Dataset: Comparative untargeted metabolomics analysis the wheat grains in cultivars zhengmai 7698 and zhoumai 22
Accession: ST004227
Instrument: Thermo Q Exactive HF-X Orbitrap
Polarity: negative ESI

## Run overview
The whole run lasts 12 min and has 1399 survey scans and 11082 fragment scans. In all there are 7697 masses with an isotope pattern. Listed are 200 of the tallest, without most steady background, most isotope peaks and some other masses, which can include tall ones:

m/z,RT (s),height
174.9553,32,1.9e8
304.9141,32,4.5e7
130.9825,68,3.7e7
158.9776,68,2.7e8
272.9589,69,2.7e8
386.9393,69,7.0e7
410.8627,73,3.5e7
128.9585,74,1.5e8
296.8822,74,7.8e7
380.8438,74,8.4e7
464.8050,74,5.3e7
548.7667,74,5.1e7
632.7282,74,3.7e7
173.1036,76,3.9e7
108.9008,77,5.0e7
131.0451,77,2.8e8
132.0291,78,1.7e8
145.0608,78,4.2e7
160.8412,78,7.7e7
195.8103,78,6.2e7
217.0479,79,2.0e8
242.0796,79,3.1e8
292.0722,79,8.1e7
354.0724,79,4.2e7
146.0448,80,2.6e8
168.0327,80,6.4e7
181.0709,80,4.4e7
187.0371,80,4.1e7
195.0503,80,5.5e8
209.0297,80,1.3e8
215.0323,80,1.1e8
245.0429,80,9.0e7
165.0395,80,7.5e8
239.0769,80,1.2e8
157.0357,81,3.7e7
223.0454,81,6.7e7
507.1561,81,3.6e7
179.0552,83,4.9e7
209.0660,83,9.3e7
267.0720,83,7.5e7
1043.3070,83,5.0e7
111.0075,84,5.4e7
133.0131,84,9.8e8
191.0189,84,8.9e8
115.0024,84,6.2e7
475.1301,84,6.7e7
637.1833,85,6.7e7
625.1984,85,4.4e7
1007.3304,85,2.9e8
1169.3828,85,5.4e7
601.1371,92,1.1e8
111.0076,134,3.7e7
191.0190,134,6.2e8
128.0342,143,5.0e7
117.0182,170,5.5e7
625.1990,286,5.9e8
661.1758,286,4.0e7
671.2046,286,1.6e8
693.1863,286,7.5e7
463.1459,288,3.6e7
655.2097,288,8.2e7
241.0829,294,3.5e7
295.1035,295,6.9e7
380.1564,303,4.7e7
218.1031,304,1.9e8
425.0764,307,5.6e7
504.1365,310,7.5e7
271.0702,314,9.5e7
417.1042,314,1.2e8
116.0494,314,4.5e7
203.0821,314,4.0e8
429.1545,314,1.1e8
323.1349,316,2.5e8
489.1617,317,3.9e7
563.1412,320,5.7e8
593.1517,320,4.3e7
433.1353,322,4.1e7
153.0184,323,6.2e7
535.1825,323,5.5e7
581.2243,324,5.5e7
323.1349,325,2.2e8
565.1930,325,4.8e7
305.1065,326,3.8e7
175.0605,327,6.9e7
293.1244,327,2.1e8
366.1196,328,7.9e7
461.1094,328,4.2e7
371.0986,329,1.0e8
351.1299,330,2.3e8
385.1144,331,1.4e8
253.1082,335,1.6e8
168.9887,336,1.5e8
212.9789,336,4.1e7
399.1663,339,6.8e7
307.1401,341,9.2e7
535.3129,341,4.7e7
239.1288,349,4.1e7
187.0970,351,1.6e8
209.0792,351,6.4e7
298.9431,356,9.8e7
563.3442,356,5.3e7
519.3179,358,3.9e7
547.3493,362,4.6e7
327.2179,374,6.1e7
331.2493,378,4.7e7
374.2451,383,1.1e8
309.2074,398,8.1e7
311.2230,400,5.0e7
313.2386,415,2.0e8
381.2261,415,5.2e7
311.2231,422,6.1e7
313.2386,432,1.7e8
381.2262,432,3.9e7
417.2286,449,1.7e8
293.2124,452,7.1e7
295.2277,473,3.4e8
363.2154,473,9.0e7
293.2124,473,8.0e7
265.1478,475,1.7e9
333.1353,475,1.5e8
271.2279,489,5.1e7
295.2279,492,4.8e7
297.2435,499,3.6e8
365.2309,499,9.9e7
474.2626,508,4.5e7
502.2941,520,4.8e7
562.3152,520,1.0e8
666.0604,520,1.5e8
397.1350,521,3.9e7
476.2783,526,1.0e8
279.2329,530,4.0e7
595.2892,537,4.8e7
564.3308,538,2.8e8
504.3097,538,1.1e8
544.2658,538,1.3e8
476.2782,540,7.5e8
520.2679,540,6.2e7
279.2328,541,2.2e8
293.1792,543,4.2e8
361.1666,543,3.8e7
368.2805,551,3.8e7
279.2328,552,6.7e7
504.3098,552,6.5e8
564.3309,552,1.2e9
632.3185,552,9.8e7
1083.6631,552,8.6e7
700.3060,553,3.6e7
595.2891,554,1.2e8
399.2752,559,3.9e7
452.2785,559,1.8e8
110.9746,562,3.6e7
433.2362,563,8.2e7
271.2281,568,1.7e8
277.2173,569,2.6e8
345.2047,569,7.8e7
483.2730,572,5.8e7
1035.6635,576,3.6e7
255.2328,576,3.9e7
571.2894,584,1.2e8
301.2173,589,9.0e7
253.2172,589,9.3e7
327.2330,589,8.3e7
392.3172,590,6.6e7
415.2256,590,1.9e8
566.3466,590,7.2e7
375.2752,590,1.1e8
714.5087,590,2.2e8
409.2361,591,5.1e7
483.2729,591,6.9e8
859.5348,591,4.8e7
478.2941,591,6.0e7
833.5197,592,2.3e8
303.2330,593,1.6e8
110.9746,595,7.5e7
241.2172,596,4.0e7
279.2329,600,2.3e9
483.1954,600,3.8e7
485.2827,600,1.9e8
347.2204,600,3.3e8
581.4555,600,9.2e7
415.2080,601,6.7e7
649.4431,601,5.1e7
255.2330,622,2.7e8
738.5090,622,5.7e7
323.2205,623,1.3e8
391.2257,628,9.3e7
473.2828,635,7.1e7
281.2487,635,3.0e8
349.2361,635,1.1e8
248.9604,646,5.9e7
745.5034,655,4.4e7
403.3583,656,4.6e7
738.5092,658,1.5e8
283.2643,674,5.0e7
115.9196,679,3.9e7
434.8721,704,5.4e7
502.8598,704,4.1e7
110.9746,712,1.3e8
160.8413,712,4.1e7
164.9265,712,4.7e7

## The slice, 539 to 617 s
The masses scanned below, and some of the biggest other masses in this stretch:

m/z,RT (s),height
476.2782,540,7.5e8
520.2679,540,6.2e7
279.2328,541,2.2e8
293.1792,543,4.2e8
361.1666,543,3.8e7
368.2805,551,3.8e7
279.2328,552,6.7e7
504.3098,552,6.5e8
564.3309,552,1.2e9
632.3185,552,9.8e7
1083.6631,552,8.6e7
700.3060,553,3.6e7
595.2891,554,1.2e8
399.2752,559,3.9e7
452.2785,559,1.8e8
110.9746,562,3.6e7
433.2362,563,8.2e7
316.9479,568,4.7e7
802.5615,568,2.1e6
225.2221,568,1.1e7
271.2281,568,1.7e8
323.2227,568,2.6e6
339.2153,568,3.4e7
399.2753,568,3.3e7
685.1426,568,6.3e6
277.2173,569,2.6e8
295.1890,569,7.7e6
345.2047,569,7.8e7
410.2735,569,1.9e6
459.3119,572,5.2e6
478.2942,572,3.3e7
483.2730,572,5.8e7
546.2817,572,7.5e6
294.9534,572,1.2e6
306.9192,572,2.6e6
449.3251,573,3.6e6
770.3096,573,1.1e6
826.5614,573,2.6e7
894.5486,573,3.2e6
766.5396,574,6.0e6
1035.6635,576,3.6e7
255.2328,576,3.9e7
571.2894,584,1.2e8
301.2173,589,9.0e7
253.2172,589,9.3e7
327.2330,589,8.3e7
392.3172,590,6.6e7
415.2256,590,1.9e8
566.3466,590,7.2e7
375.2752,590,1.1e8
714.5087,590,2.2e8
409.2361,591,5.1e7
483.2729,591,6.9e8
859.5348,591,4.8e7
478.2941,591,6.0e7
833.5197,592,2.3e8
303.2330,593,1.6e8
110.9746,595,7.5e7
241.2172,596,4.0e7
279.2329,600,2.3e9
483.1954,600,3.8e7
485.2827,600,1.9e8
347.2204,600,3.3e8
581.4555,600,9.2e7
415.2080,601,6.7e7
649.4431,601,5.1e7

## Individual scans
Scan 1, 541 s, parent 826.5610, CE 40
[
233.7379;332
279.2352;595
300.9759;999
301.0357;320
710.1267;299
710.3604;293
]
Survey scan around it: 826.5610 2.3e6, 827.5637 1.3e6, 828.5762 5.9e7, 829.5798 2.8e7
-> Tentative composition C45H81NO10P-.

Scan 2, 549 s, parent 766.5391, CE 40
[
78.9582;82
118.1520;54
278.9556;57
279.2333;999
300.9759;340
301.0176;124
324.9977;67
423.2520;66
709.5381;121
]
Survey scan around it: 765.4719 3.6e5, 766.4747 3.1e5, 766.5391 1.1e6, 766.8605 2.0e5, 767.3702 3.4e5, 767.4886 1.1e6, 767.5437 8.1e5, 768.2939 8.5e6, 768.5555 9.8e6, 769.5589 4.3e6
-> Tentative composition C43H77NO8P-.

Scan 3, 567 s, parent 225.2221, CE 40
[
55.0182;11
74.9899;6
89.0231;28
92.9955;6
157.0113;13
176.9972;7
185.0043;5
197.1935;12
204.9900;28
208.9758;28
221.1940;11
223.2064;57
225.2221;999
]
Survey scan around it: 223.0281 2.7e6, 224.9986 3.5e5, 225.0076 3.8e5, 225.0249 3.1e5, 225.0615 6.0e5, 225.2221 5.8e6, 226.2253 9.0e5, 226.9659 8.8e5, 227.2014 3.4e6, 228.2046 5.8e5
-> The ion is C15H29O-. This ion alone may not settle the call.

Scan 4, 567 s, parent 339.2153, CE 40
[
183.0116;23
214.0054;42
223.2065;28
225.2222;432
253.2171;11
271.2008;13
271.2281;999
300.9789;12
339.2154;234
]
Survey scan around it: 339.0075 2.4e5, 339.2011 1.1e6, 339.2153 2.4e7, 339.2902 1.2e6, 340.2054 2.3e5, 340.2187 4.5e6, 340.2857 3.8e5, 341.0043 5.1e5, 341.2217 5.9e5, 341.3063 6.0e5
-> The ion is C17H32NaO5-. This ion alone may not settle the call.

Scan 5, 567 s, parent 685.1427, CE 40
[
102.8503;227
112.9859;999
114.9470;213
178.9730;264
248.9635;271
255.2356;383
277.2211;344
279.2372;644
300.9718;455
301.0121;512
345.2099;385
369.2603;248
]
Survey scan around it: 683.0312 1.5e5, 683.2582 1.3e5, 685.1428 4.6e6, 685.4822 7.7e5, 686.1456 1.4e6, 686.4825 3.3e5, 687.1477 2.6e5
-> Reads as inorganic or metal-containing ion. A better scan would help confirm this.

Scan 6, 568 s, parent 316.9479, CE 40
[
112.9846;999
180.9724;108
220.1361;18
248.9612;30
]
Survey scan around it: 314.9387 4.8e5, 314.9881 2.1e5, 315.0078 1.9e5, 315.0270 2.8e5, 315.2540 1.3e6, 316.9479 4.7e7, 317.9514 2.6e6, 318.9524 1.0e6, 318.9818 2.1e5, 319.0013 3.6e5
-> Likely salt cluster ion: C5HO6F6Na2-.

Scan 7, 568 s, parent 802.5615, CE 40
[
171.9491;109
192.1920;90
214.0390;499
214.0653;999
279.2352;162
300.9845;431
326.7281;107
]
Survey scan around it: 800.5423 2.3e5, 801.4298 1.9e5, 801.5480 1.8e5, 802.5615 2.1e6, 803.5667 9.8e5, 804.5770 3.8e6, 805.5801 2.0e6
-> Probably PC 34:2, C42H80NO8P, as [M+HCOO]-. A better scan would help confirm this.
Peak formulas, by exact mass: 214.0390 C9H11O4P-•

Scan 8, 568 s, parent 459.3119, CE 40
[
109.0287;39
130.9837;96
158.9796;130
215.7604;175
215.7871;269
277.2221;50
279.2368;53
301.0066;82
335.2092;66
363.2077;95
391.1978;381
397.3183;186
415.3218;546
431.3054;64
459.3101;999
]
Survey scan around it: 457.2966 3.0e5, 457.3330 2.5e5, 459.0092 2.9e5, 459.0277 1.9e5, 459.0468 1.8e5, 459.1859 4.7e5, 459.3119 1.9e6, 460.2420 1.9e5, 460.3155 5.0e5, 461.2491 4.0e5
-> Tentative composition C28H43O5-. A better scan would help confirm this.

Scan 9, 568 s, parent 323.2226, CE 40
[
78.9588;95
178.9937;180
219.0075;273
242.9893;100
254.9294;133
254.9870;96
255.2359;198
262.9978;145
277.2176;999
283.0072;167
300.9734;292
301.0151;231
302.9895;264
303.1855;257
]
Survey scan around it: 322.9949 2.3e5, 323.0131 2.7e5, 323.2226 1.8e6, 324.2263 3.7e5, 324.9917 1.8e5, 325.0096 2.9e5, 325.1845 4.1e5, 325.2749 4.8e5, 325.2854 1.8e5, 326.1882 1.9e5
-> Tentative composition C19H31O4-. A better scan would help confirm this. Much of the strong signal is not assigned to this ion.

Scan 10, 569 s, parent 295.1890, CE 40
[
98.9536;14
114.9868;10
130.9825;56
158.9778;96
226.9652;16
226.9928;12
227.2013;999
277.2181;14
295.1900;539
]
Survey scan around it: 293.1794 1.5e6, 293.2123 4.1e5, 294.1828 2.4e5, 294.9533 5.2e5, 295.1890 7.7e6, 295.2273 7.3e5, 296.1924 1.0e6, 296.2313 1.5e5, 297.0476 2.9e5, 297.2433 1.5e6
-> Tentative composition C17H27O4-.

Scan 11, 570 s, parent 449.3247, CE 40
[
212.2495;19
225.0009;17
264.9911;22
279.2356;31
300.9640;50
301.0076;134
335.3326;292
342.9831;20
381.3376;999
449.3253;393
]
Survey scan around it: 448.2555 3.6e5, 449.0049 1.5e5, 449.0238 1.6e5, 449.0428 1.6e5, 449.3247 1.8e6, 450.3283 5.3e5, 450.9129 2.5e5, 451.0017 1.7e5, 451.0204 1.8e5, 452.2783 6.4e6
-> Tentative composition C25H46NaO5-. This ion alone may not settle the call.

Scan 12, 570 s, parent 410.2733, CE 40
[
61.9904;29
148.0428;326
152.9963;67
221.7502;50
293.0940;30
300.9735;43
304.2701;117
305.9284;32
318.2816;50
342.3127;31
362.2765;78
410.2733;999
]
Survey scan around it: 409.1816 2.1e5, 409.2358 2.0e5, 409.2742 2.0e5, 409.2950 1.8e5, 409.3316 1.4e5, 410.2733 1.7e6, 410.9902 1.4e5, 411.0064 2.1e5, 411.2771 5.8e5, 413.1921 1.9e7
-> Tentatively the lipid FA 18:2 amide of methionine (C23H41NO3S, [M-H]-).

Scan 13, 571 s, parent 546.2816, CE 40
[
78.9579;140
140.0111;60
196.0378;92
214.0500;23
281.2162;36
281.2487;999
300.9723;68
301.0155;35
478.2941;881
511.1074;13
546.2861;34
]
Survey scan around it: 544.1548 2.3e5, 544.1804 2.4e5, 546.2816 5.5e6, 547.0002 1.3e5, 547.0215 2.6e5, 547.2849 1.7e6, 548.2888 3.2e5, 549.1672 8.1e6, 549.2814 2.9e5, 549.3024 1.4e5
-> Tentative composition C24H46NNaO9P-. This ion alone may not settle the call.

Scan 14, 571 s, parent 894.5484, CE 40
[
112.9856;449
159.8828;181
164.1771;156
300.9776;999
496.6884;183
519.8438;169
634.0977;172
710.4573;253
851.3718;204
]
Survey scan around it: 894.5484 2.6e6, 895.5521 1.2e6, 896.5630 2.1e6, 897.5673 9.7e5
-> Tentative composition C46H82NNaO12P-. This ion alone may not settle the call.

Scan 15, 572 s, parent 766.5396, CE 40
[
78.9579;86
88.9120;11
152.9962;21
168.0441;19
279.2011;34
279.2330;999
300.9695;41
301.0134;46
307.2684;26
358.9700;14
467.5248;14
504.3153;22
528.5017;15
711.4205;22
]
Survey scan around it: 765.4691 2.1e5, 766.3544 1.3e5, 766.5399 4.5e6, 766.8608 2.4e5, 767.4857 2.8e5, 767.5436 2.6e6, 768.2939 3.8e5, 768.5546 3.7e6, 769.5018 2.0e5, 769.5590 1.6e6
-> Tentative composition C43H77NO8P-. This ion alone may not settle the call.

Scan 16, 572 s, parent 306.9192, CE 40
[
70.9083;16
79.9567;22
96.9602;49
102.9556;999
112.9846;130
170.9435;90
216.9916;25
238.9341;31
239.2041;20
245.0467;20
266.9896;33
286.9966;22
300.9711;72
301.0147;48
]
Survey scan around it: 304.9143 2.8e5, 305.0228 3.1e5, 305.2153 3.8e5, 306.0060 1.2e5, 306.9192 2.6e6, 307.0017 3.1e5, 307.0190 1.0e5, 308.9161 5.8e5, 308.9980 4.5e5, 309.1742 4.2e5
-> Reads as inorganic or metal-containing ion.

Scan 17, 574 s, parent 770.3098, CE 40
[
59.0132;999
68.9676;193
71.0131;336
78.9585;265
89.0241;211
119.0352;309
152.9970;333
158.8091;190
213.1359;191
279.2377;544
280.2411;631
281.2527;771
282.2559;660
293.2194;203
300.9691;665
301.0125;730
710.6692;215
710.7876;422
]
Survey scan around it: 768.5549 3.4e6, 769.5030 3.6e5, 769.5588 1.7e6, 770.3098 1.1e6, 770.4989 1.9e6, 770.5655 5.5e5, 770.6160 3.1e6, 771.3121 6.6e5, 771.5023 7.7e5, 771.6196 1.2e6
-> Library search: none. Formula: undetermined. The spectrum may be mixed.

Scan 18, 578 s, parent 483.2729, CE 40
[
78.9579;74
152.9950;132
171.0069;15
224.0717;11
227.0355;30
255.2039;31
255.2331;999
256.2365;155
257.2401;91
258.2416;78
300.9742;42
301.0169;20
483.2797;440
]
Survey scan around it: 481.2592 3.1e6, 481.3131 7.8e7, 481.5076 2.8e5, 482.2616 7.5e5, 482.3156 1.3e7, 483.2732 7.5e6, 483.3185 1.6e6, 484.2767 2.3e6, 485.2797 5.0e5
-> Tentative composition C22H44O9P-. A better scan would help confirm this.

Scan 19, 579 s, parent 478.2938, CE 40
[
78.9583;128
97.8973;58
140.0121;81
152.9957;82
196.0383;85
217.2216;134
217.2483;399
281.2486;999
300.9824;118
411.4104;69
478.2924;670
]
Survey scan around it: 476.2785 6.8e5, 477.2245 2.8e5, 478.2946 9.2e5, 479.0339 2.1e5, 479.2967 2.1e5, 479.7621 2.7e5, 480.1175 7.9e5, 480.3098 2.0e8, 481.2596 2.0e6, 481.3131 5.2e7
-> lysophosphatidylethanolamine; LPE 18:1; C23H46NO7P; [M-H]-.
Peak formulas, by exact mass: 78.9583 O3P-; 152.9957 C3H6O5P-; 478.2924 C23H45NO7P- precursor

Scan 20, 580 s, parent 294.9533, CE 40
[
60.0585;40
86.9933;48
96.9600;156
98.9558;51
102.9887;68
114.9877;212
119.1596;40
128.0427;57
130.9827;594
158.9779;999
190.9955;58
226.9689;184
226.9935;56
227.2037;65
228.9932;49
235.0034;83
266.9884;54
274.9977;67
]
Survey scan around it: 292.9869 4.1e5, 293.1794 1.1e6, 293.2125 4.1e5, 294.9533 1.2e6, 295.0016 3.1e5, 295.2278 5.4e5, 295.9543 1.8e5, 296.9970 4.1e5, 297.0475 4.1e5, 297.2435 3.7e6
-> Reads as inorganic or metal-containing ion.

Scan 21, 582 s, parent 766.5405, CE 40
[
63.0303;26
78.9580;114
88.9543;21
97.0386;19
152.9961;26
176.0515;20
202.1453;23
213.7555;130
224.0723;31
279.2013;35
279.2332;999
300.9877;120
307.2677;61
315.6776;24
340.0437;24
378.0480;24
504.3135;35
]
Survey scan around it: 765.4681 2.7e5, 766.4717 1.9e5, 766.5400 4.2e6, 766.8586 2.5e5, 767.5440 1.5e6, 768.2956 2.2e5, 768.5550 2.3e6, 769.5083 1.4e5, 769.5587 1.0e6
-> The ion is C43H77NO8P-. A better scan would help confirm this.

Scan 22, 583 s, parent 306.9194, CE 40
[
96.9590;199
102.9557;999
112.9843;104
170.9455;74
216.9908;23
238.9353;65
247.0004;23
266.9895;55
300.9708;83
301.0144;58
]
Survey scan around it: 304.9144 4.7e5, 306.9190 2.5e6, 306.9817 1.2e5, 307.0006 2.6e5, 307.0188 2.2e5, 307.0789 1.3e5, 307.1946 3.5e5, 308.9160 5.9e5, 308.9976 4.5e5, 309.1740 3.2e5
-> Reads as inorganic or metal-containing ion.

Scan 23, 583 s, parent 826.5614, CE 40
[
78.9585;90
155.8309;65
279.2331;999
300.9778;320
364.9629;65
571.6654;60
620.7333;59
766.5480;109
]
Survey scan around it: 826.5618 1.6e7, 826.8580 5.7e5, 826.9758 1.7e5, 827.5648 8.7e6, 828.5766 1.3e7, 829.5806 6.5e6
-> Tentative composition C45H81NO10P-.

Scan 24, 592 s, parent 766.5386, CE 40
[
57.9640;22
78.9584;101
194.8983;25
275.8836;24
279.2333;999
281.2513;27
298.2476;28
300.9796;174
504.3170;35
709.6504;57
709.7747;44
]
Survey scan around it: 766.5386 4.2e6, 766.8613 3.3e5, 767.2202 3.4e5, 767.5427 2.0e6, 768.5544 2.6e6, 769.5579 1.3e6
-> The ion is C43H77NO8P-. A better scan would help confirm this.

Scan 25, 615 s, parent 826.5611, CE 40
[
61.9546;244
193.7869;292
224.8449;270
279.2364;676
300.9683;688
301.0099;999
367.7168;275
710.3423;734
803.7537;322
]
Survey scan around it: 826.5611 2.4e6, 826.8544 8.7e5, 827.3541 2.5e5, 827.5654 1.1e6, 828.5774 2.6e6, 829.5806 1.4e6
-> Probably PC 36:4, C44H80NO8P, as [M+HCOO]-. Much of the strong signal is not assigned to this ion.

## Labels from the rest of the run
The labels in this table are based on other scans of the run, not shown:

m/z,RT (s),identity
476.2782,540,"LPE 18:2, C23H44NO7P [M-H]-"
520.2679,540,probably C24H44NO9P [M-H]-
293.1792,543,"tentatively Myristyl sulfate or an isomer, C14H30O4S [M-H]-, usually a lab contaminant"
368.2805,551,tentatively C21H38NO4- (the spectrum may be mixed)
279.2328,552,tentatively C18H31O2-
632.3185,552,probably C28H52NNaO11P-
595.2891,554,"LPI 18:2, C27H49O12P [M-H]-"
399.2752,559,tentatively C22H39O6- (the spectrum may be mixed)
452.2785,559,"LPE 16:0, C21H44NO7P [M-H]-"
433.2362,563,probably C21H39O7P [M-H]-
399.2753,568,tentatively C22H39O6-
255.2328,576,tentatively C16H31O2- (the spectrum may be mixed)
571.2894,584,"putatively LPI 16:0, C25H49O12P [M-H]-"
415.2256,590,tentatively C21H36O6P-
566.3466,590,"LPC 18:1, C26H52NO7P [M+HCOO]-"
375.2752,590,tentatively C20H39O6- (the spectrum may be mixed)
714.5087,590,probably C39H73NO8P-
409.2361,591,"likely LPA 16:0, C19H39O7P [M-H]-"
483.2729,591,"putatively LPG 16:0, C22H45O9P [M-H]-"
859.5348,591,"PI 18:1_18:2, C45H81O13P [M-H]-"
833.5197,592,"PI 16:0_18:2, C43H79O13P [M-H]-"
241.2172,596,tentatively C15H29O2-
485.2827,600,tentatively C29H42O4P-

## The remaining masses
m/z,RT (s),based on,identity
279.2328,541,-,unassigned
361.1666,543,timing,"probably [M-H+HCOONa]- of the molecule that gives 293.1792 (tentatively Myristyl sulfate or an isomer), usually a lab contaminant"
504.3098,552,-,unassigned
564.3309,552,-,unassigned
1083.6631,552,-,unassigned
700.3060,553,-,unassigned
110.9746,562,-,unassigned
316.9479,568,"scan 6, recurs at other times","probably a salt cluster ion (perhaps background, or a peak's tail)"
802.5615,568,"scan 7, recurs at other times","likely PC 34:2, C42H80NO8P [M+HCOO]- (perhaps background, or a peak's tail)"
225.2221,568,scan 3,probably C15H29O-
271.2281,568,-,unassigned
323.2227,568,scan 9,tentatively C19H31O4- (the spectrum may be mixed)
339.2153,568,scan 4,probably C17H32NaO5-
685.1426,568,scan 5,probably an inorganic or metal-containing ion
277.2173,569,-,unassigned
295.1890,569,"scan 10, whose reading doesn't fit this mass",unassigned
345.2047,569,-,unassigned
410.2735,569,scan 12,"tentatively FA 18:2 amide of methionine, C23H41NO3S [M-H]-"
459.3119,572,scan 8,tentatively C28H43O5-
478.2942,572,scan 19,"LPE 18:1, C23H46NO7P [M-H]-"
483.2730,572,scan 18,tentatively C22H44O9P-
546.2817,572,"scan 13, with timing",probably [M-H+HCOONa]- of the molecule that gives 478.2942 (LPE 18:1)
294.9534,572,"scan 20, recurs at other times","probably an inorganic or metal-containing ion (perhaps background, or a peak's tail)"
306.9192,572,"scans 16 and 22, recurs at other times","probably an inorganic or metal-containing ion (perhaps background, or a peak's tail)"
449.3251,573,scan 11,tentatively C25H46NaO5-
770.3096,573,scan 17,unassigned
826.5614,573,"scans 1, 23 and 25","likely PC 36:4, C44H80NO8P [M+HCOO]- (the spectrum may be mixed)"
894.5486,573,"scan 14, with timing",probably [M+HCOO+HCOONa]- of the molecule that gives 826.5614 (likely PC 36:4)
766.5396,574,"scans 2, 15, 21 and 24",tentatively C43H77NO8P-
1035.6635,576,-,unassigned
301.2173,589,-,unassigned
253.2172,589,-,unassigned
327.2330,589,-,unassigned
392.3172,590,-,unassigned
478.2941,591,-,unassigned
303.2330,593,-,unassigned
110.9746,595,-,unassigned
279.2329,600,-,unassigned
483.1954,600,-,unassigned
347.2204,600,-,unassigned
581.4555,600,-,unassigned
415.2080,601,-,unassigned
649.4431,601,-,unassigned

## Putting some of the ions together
- At 543 s, 2 masses probably come from one molecule, tentatively Myristyl sulfate or an isomer (C14H30O4S), usually a lab contaminant: 293.1792 [M-H]- and 361.1666 [M-H+HCOONa]-.
- At 572 s, 2 masses probably come from one molecule, LPE 18:1 (C23H46NO7P): 478.2942 [M-H]- and 546.2817 [M-H+HCOONa]-.
- At 573 s, 2 masses probably come from one molecule, likely PC 36:4 (C44H80NO8P): 826.5614 [M+HCOO]- and 894.5486 [M+HCOO+HCOONa]-.